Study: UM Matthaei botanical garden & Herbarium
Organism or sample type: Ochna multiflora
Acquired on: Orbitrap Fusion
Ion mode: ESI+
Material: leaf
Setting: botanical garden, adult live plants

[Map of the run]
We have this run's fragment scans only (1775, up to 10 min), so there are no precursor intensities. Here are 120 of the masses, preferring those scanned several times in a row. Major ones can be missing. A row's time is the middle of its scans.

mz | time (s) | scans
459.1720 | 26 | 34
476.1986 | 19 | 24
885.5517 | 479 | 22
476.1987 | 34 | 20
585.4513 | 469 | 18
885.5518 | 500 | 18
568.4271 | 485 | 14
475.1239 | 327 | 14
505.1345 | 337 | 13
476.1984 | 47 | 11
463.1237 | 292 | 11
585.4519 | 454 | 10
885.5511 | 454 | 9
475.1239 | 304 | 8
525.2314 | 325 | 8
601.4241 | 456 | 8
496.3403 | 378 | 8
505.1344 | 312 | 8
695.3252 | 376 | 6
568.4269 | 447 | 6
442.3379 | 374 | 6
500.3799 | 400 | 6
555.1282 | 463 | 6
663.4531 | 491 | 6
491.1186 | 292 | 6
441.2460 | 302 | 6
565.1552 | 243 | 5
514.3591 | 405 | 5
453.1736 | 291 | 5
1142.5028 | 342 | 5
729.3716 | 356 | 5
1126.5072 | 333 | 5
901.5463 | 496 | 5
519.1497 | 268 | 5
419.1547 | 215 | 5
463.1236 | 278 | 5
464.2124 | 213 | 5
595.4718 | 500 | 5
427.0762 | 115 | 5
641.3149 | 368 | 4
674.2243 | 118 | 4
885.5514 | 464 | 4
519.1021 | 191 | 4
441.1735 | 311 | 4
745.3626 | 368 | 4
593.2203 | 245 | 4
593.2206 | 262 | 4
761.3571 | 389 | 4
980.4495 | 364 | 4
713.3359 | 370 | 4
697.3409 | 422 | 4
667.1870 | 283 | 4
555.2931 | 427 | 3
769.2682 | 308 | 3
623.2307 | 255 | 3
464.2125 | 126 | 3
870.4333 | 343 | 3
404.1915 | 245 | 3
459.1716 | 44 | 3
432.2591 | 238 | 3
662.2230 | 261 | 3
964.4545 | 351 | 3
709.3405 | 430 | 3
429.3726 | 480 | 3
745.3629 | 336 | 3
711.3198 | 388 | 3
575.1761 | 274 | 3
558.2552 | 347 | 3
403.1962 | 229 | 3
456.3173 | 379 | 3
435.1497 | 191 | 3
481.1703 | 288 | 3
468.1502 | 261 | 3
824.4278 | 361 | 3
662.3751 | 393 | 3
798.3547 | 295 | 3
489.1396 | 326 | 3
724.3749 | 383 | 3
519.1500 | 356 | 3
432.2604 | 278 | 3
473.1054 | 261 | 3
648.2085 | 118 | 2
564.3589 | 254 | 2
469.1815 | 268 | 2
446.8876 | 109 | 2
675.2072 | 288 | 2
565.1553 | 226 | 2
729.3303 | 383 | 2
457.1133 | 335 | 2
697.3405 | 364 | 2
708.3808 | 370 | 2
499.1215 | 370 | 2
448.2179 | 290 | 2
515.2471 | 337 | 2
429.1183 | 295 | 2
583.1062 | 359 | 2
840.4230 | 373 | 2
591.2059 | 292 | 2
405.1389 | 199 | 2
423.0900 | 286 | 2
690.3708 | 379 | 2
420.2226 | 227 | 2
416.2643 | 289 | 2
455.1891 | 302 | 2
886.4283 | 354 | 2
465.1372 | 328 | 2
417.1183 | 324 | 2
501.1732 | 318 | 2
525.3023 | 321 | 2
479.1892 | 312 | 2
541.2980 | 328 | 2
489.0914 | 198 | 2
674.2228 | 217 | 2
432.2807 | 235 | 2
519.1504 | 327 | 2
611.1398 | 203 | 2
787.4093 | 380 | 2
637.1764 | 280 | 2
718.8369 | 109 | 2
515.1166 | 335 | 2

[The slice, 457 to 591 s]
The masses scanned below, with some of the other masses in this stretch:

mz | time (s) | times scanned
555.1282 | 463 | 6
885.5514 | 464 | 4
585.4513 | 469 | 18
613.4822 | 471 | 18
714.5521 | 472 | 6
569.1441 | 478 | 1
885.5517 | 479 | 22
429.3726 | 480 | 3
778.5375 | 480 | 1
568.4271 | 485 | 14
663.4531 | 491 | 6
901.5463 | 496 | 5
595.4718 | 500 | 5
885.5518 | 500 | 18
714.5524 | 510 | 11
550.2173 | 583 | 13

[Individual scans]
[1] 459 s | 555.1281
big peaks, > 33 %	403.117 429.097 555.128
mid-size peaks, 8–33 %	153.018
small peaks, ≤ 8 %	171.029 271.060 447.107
Ion C31H23O10+, likely [M+H]+ of C31H22O10; structure open. Confidence 0.99.
Annotated peaks:
- 555.128 = C31H23O10+ (precursor)
- 447.107 = C25H19O8+
- 429.097 = C25H17O7+
- 403.117 = C24H19O6+
- 171.029 = C7H7O5+
- 153.018 = C7H5O4+

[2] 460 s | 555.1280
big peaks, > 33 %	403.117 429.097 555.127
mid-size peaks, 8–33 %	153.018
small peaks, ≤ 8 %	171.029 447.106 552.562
Ion C31H23O10+, likely [M+H]+ of C31H22O10; structure open. Confidence 0.99.
Annotated peaks:
- 555.127 = C31H23O10+ (precursor)
- 429.097 = C25H17O7+
- 403.117 = C24H19O6+
- 171.029 = C7H7O5+
- 153.018 = C7H5O4+

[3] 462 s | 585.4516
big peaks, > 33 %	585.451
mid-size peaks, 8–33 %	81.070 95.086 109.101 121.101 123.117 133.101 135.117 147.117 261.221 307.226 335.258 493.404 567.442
The ion is C37H61O5+. Confidence 0.96.
Annotated peaks:
- 585.451 = C37H61O5+ (precursor)
- 567.442 = C37H59O4+
- 493.404 = C34H53O2+
- 335.258 = C21H35O3+
- 307.226 = C19H31O3+
- 261.221 = C18H29O+
- 147.117 = C11H15+
- 135.117 = C10H15+
- 133.101 = C10H13+
- 123.117 = C9H15+
- 121.101 = C9H13+
- 109.101 = C8H13+
- 95.086 = C7H11+
- 81.070 = C6H9+

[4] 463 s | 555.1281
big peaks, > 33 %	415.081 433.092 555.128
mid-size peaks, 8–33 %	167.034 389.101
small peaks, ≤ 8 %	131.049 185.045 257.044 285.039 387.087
Ion C31H23O10+, likely [M+H]+ of C31H22O10; structure open. Confidence 0.98. Likely class: Flavonoids.
Annotated peaks:
- 555.128 = C31H23O10+ (precursor)
- 433.092 = C24H17O8+
- 415.081 = C24H15O7+
- 389.101 = C23H17O6+
- 185.045 = C8H9O5+
- 167.034 = C8H7O4+

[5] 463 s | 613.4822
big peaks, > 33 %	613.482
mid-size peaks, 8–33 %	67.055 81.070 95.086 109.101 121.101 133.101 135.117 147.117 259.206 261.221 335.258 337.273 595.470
Ion C39H65O5+, likely [M+H]+ of C39H64O5; structure open. Confidence 0.98.
Annotated peaks:
- 613.482 = C39H65O5+ (precursor)
- 337.273 = C21H37O3+
- 335.258 = C21H35O3+
- 261.221 = C18H29O+
- 259.206 = C18H27O+
- 147.117 = C11H15+
- 135.117 = C10H15+
- 133.101 = C10H13+
- 121.101 = C9H13+
- 109.101 = C8H13+
- 95.086 = C7H11+
- 81.070 = C6H9+
- 67.055 = C5H7+

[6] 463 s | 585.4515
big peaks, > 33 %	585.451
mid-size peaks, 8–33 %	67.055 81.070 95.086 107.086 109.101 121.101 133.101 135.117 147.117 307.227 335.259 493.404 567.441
The ion is C37H61O5+. Confidence 0.96.
Annotated peaks:
- 585.451 = C37H61O5+ (precursor)
- 567.441 = C37H59O4+
- 493.404 = C34H53O2+
- 335.259 = C21H35O3+
- 307.227 = C19H31O3+
- 147.117 = C11H15+
- 135.117 = C10H15+
- 133.101 = C10H13+
- 121.101 = C9H13+
- 109.101 = C8H13+
- 107.086 = C8H11+
- 95.086 = C7H11+
- 81.070 = C6H9+
- 67.055 = C5H7+

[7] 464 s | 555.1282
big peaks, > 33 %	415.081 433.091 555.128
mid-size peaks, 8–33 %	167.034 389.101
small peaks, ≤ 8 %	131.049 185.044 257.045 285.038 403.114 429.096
Ion C31H23O10+, likely [M+H]+ of C31H22O10; structure open. Confidence 0.98.
Annotated peaks:
- 555.128 = C31H23O10+ (precursor)
- 433.091 = C24H17O8+
- 415.081 = C24H15O7+
- 389.101 = C23H17O6+
- 185.044 = C8H9O5+
- 167.034 = C8H7O4+

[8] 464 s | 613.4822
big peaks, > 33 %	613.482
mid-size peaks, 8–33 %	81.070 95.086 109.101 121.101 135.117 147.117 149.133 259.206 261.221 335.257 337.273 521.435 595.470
Ion C39H65O5+, likely [M+H]+ of C39H64O5; structure open. Confidence 0.98.
Annotated peaks:
- 613.482 = C39H65O5+ (precursor)
- 521.435 = C36H57O2+
- 337.273 = C21H37O3+
- 335.257 = C21H35O3+
- 261.221 = C18H29O+
- 259.206 = C18H27O+
- 149.133 = C11H17+
- 147.117 = C11H15+
- 135.117 = C10H15+
- 121.101 = C9H13+
- 109.101 = C8H13+
- 95.086 = C7H11+
- 81.070 = C6H9+

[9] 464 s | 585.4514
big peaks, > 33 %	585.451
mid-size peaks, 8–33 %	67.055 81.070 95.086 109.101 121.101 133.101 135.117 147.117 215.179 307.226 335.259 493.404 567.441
The ion is C37H61O5+. Confidence 0.96.
Annotated peaks:
- 585.451 = C37H61O5+ (precursor)
- 567.441 = C37H59O4+
- 493.404 = C34H53O2+
- 335.259 = C21H35O3+
- 307.226 = C19H31O3+
- 215.179 = C16H23+
- 147.117 = C11H15+
- 135.117 = C10H15+
- 133.101 = C10H13+
- 121.101 = C9H13+
- 109.101 = C8H13+
- 95.086 = C7H11+
- 81.070 = C6H9+
- 67.055 = C5H7+

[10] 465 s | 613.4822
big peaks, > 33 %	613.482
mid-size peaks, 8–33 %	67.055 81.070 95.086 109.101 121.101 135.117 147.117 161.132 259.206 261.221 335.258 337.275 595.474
Ion C39H65O5+, likely [M+H]+ of C39H64O5; structure open. Confidence 0.98. Likely class: Glycerolipids.
Annotated peaks:
- 613.482 = C39H65O5+ (precursor)
- 595.474 = C39H63O4+
- 337.275 = C21H37O3+
- 335.258 = C21H35O3+
- 261.221 = C18H29O+
- 259.206 = C18H27O+
- 161.132 = C12H17+
- 147.117 = C11H15+
- 135.117 = C10H15+
- 121.101 = C9H13+
- 109.101 = C8H13+
- 95.086 = C7H11+
- 81.070 = C6H9+
- 67.055 = C5H7+

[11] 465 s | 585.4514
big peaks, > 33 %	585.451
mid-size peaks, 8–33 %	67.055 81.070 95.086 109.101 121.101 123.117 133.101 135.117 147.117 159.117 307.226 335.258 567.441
The ion is C37H61O5+. Confidence 0.96.
Annotated peaks:
- 585.451 = C37H61O5+ (precursor)
- 567.441 = C37H59O4+
- 335.258 = C21H35O3+
- 307.226 = C19H31O3+
- 159.117 = C12H15+
- 147.117 = C11H15+
- 135.117 = C10H15+
- 133.101 = C10H13+
- 123.117 = C9H15+
- 121.101 = C9H13+
- 109.101 = C8H13+
- 95.086 = C7H11+
- 81.070 = C6H9+
- 67.055 = C5H7+

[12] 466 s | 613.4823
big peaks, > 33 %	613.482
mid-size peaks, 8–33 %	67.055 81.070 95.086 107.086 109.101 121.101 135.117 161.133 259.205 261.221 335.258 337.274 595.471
Ion C39H65O5+, likely [M+H]+ of C39H64O5; structure open. Confidence 0.98.
Annotated peaks:
- 613.482 = C39H65O5+ (precursor)
- 337.274 = C21H37O3+
- 335.258 = C21H35O3+
- 261.221 = C18H29O+
- 259.205 = C18H27O+
- 161.133 = C12H17+
- 135.117 = C10H15+
- 121.101 = C9H13+
- 109.101 = C8H13+
- 107.086 = C8H11+
- 95.086 = C7H11+
- 81.070 = C6H9+
- 67.055 = C5H7+

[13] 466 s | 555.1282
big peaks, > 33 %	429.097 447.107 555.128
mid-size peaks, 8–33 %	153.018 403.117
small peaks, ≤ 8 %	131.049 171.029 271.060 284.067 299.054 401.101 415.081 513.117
Ion C31H23O10+, likely [M+H]+ of C31H22O10; structure open. Confidence 0.99.
Annotated peaks:
- 555.128 = C31H23O10+ (precursor)
- 447.107 = C25H19O8+
- 429.097 = C25H17O7+
- 403.117 = C24H19O6+
- 299.054 = C16H11O6+
- 271.060 = C15H11O5+
- 171.029 = C7H7O5+
- 153.018 = C7H5O4+

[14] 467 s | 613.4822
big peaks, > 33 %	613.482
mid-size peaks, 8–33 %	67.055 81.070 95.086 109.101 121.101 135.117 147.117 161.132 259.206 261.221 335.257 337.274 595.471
Ion C39H65O5+, likely [M+H]+ of C39H64O5; structure open. Confidence 0.98.
Annotated peaks:
- 613.482 = C39H65O5+ (precursor)
- 595.471 = C39H63O4+
- 337.274 = C21H37O3+
- 335.257 = C21H35O3+
- 261.221 = C18H29O+
- 259.206 = C18H27O+
- 161.132 = C12H17+
- 147.117 = C11H15+
- 135.117 = C10H15+
- 121.101 = C9H13+
- 109.101 = C8H13+
- 95.086 = C7H11+
- 81.070 = C6H9+
- 67.055 = C5H7+

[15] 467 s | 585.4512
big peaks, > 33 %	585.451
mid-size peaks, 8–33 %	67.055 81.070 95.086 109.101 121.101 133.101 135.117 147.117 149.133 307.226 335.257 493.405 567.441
The ion is C37H61O5+. Confidence 0.96.
Annotated peaks:
- 585.451 = C37H61O5+ (precursor)
- 567.441 = C37H59O4+
- 493.405 = C34H53O2+
- 307.226 = C19H31O3+
- 149.133 = C11H17+
- 147.117 = C11H15+
- 135.117 = C10H15+
- 133.101 = C10H13+
- 121.101 = C9H13+
- 109.101 = C8H13+
- 95.086 = C7H11+
- 81.070 = C6H9+
- 67.055 = C5H7+

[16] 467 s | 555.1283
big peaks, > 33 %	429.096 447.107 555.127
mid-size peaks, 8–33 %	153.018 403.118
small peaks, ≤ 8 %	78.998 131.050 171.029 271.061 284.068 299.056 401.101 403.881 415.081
Ion C31H23O10+, likely [M+H]+ of C31H22O10; structure open. Confidence 0.98.
Annotated peaks:
- 555.127 = C31H23O10+ (precursor)
- 447.107 = C25H19O8+
- 429.096 = C25H17O7+
- 415.081 = C24H15O7+
- 403.118 = C24H19O6+
- 299.056 = C16H11O6+
- 271.061 = C15H11O5+
- 171.029 = C7H7O5+
- 153.018 = C7H5O4+

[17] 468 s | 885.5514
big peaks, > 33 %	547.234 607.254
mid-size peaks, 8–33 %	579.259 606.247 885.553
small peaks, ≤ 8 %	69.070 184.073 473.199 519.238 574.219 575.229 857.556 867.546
Tentatively Pheophytin-b, C=Cc1c(C)c2cc3nc(c4c5[nH]c(cc6nc(cc1[nH]2)C(C=O)=C6CC)c(C)c5C(=O)C4C(=O)OC)C(CCC(=O)OCC=C(C)CCCC(C)CCCC(C)CCCC(C)C)C3C or a related isomer (C55H72N4O6, [M+H]+). Confidence 0.67. Likely class: Tetrapyrroles and derivatives.
Annotated peaks:
- 885.553 = C55H73N4O6+ (precursor)
- 857.556 = C54H73N4O5+
- 607.254 = C35H35N4O6+
- 606.247 = C35H34N4O6+•
- 579.259 = C34H35N4O5+
- 547.234 = C33H31N4O4+

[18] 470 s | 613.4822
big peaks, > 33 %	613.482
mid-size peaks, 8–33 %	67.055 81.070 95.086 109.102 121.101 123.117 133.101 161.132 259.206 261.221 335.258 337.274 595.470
Ion C39H65O5+, likely [M+H]+ of C39H64O5; structure open. Confidence 0.98.
Annotated peaks:
- 613.482 = C39H65O5+ (precursor)
- 337.274 = C21H37O3+
- 335.258 = C21H35O3+
- 261.221 = C18H29O+
- 259.206 = C18H27O+
- 161.132 = C12H17+
- 133.101 = C10H13+
- 123.117 = C9H15+
- 121.101 = C9H13+
- 109.102 = C8H13+
- 95.086 = C7H11+
- 81.070 = C6H9+
- 67.055 = C5H7+

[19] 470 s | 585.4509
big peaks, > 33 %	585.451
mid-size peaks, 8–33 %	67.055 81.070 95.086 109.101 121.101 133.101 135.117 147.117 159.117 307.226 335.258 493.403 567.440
The ion is C37H61O5+. Confidence 0.99.
Annotated peaks:
- 585.451 = C37H61O5+ (precursor)
- 567.440 = C37H59O4+
- 493.403 = C34H53O2+
- 335.258 = C21H35O3+
- 307.226 = C19H31O3+
- 159.117 = C12H15+
- 147.117 = C11H15+
- 135.117 = C10H15+
- 133.101 = C10H13+
- 121.101 = C9H13+
- 109.101 = C8H13+
- 95.086 = C7H11+
- 81.070 = C6H9+
- 67.055 = C5H7+

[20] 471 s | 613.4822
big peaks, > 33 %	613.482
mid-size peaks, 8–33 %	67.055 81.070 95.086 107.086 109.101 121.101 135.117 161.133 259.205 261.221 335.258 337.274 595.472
Ion C39H65O5+, likely [M+H]+ of C39H64O5; structure open. Confidence 0.98. Likely class: Glycerolipids.
Annotated peaks:
- 613.482 = C39H65O5+ (precursor)
- 595.472 = C39H63O4+
- 337.274 = C21H37O3+
- 335.258 = C21H35O3+
- 261.221 = C18H29O+
- 161.133 = C12H17+
- 135.117 = C10H15+
- 121.101 = C9H13+
- 109.101 = C8H13+
- 107.086 = C8H11+
- 95.086 = C7H11+
- 81.070 = C6H9+
- 67.055 = C5H7+

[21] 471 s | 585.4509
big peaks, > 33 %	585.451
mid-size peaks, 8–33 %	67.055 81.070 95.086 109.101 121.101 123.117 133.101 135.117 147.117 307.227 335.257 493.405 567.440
The ion is C37H61O5+. Confidence 0.96.
Annotated peaks:
- 585.451 = C37H61O5+ (precursor)
- 567.440 = C37H59O4+
- 493.405 = C34H53O2+
- 307.227 = C19H31O3+
- 147.117 = C11H15+
- 135.117 = C10H15+
- 133.101 = C10H13+
- 123.117 = C9H15+
- 121.101 = C9H13+
- 109.101 = C8H13+
- 95.086 = C7H11+
- 81.070 = C6H9+
- 67.055 = C5H7+

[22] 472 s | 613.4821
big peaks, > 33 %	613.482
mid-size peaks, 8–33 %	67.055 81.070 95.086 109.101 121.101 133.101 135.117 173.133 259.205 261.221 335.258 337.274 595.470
The ion is C39H65O5+. Confidence 1.00. Likely class: Glycerolipids.
Annotated peaks:
- 613.482 = C39H65O5+ (precursor)
- 337.274 = C21H37O3+
- 335.258 = C21H35O3+
- 261.221 = C18H29O+
- 259.205 = C18H27O+
- 173.133 = C13H17+
- 135.117 = C10H15+
- 133.101 = C10H13+
- 121.101 = C9H13+
- 109.101 = C8H13+
- 95.086 = C7H11+
- 81.070 = C6H9+
- 67.055 = C5H7+

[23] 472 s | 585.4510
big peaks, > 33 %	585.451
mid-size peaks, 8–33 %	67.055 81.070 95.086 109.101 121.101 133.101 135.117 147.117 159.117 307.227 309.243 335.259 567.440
The ion is C37H61O5+. Confidence 0.96.
Annotated peaks:
- 585.451 = C37H61O5+ (precursor)
- 567.440 = C37H59O4+
- 335.259 = C21H35O3+
- 309.243 = C19H33O3+
- 307.227 = C19H31O3+
- 159.117 = C12H15+
- 147.117 = C11H15+
- 135.117 = C10H15+
- 133.101 = C10H13+
- 121.101 = C9H13+
- 109.101 = C8H13+
- 95.086 = C7H11+
- 81.070 = C6H9+
- 67.055 = C5H7+

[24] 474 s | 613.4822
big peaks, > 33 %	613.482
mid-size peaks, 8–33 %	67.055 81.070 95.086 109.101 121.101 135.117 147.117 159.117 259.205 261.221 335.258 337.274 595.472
The ion is C39H65O5+. Confidence 1.00.
Annotated peaks:
- 613.482 = C39H65O5+ (precursor)
- 595.472 = C39H63O4+
- 337.274 = C21H37O3+
- 335.258 = C21H35O3+
- 261.221 = C18H29O+
- 259.205 = C18H27O+
- 159.117 = C12H15+
- 147.117 = C11H15+
- 135.117 = C10H15+
- 121.101 = C9H13+
- 109.101 = C8H13+
- 95.086 = C7H11+
- 81.070 = C6H9+
- 67.055 = C5H7+

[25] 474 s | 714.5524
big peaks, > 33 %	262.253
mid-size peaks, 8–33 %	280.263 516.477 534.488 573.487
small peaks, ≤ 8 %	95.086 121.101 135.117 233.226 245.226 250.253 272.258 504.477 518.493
Tentatively the lipid HexCer 34:2;O3 (C40H75NO9, [M+H]+). Confidence 0.63.
Annotated peaks:
- 534.488 = C34H64NO3+
- 518.493 = C34H64NO2+
- 516.477 = C34H62NO2+
- 504.477 = C33H62NO2+
- 280.263 = C18H34NO+
- 272.258 = C16H34NO2+
- 262.253 = C18H32N+
- 250.253 = C17H32N+

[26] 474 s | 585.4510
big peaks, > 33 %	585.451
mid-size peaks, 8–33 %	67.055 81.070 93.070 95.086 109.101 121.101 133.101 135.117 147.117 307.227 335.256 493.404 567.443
The ion is C37H61O5+. Confidence 0.96.
Annotated peaks:
- 585.451 = C37H61O5+ (precursor)
- 567.443 = C37H59O4+
- 493.404 = C34H53O2+
- 307.227 = C19H31O3+
- 147.117 = C11H15+
- 135.117 = C10H15+
- 133.101 = C10H13+
- 121.101 = C9H13+
- 109.101 = C8H13+
- 95.086 = C7H11+
- 93.070 = C7H9+
- 81.070 = C6H9+
- 67.055 = C5H7+

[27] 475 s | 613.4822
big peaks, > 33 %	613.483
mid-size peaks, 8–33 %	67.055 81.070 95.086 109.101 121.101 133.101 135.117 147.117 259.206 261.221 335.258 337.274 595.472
The ion is C39H65O5+. Confidence 1.00.
Annotated peaks:
- 613.483 = C39H65O5+ (precursor)
- 595.472 = C39H63O4+
- 337.274 = C21H37O3+
- 335.258 = C21H35O3+
- 261.221 = C18H29O+
- 259.206 = C18H27O+
- 147.117 = C11H15+
- 135.117 = C10H15+
- 133.101 = C10H13+
- 121.101 = C9H13+
- 109.101 = C8H13+
- 95.086 = C7H11+
- 81.070 = C6H9+
- 67.055 = C5H7+

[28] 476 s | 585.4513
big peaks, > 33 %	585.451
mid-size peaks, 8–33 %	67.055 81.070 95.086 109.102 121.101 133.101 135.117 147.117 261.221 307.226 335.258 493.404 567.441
The ion is C37H61O5+. Confidence 0.96.
Annotated peaks:
- 585.451 = C37H61O5+ (precursor)
- 567.441 = C37H59O4+
- 493.404 = C34H53O2+
- 335.258 = C21H35O3+
- 147.117 = C11H15+
- 135.117 = C10H15+
- 133.101 = C10H13+
- 121.101 = C9H13+
- 109.102 = C8H13+
- 95.086 = C7H11+
- 81.070 = C6H9+
- 67.055 = C5H7+

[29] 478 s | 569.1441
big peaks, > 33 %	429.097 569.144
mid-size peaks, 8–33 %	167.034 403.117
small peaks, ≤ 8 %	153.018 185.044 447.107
Ion C32H25O10+, likely [M+H]+ of C32H24O10; structure open. Confidence 0.74.
Candidates for C32H24O10 [M+H]+, with the chance of each:
- COc1cc(O)c2c(c1)OC(c1ccc(OC)c(-c3c(O)cc(O)c4c(=O)cc(-c5ccc(O)cc5)oc34)c1)CC2=O, p=42%
- COc1cc(O)c2c(c1)OC(c1ccc(O)c(-c3c(OC)cc(O)c4c(=O)cc(-c5ccc(O)cc5)oc34)c1)CC2=O, p=6%
- COc1cc(O)c2c(c1)OC(c1ccc(O)c(-c3c(O)cc(OC)c4c(=O)cc(-c5ccc(O)cc5)oc34)c1)CC2=O (in silico), p=3%
- something else, p=49%
Annotated peaks:
- 569.144 = C32H25O10+ (precursor)
- 447.107 = C25H19O8+
- 429.097 = C25H17O7+
- 403.117 = C24H19O6+
- 167.034 = C8H7O4+

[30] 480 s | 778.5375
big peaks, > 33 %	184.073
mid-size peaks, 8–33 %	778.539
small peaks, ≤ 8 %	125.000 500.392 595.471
Ion C44H77NO8P+, likely [M+H]+ of C44H76NO8P; structure open. Confidence 0.96. Likely class: Glycerophospholipids.
Annotated peaks:
- 778.539 = C44H77NO8P+ (precursor)
- 184.073 = C5H15NO4P+

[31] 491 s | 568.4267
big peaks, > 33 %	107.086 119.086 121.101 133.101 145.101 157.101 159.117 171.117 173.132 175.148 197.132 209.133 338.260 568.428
Ranked ion formulas (unconfirmed): C38H54N3O+ 0.25. Small ions: 173.132 C13H17+, 171.117 C13H15+, 159.117 C12H15+, 157.101 C12H13+, 145.101 C11H13+, 133.101 C10H13+, 121.101 C9H13+, 119.086 C9H11+, 107.086 C8H11+.

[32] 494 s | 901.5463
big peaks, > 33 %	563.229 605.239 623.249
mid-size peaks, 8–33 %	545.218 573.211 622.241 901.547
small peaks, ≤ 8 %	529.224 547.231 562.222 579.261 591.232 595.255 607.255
Best ion formula, uncertain: C55H73N4O7+. Confidence 0.64.
Candidates for C55H72N4O7 [M+H]+, with the chance of each:
- C=CC1=C(C)C2=NC1=CC1=NC(=C(CC)C1=CO)C=c1[nH]c3c(c1C)C(=O)C(O)(C(=O)OC)C=3C1=NC(=C2)C(C)C1CCC(=O)OCC=C(C)CCCC(C)CCCC(C)CCCC(C)C, p=50%
- something else, p=50%
Annotated peaks:
- 901.547 = C55H73N4O7+ (precursor)
- 623.249 = C35H35N4O7+
- 622.241 = C35H34N4O7+•
- 605.239 = C35H33N4O6+
- 595.255 = C34H35N4O6+
- 563.229 = C33H31N4O5+
- 545.218 = C33H29N4O4+

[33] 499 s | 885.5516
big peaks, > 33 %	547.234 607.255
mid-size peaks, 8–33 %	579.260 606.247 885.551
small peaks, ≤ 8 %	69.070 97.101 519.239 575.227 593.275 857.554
Tentatively Pheophytin-b, C=Cc1c(C)c2cc3nc(c4c5[nH]c(cc6nc(cc1[nH]2)C(C=O)=C6CC)c(C)c5C(=O)C4C(=O)OC)C(CCC(=O)OCC=C(C)CCCC(C)CCCC(C)CCCC(C)C)C3C or a related isomer (C55H72N4O6, [M+H]+). Confidence 0.67. Likely class: Tetrapyrroles and derivatives.
Annotated peaks:
- 885.551 = C55H73N4O6+ (precursor)
- 607.255 = C35H35N4O6+
- 606.247 = C35H34N4O6+•
- 579.260 = C34H35N4O5+
- 547.234 = C33H31N4O4+

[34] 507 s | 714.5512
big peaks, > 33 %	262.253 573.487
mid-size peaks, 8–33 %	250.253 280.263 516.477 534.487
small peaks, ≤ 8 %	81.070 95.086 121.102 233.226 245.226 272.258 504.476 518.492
Tentatively the lipid HexCer 34:2;O3 (C40H75NO9, [M+H]+). Confidence 0.63.
Annotated peaks:
- 573.487 = C37H65O4+
- 516.477 = C34H62NO2+
- 280.263 = C18H34NO+
- 272.258 = C16H34NO2+
- 262.253 = C18H32N+
- 250.253 = C17H32N+
- 245.226 = C18H29+
- 233.226 = C17H29+
- 121.102 = C9H13+
- 95.086 = C7H11+
- 81.070 = C6H9+

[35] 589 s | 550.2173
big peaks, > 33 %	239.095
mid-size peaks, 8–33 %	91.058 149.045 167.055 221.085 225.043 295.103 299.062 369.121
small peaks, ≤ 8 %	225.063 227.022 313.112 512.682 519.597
Reads as siloxane background ion. Confidence 0.95.

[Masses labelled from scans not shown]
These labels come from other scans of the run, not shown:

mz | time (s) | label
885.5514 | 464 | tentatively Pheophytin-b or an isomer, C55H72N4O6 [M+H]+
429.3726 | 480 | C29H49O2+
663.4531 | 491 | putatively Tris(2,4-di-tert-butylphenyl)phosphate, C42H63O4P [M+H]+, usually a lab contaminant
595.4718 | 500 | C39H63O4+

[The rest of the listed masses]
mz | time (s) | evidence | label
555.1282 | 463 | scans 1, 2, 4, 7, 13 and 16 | probably C31H22O10 [M+H]+
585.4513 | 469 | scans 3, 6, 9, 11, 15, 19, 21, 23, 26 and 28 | C37H61O5+
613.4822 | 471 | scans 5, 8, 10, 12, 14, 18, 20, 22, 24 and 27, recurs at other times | probably C39H64O5 [M+H]+ (perhaps background, or a peak's tail)
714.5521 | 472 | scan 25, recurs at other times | tentatively HexCer 34:2;O3, C40H75NO9 [M+H]+ (perhaps background, or a peak's tail)
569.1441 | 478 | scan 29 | probably C32H24O10 [M+H]+
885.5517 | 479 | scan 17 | tentatively Pheophytin-b or an isomer, C55H72N4O6 [M+H]+
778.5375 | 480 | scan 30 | probably C44H76NO8P [M+H]+
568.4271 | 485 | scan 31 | unknown
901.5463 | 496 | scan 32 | tentatively C55H73N4O7+
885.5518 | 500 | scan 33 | tentatively Pheophytin-b or an isomer, C55H72N4O6 [M+H]+
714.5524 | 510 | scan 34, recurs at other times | tentatively HexCer 34:2;O3, C40H75NO9 [M+H]+ (perhaps background, or a peak's tail)
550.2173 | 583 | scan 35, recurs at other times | probably a siloxane background ion (perhaps background, or a peak's tail)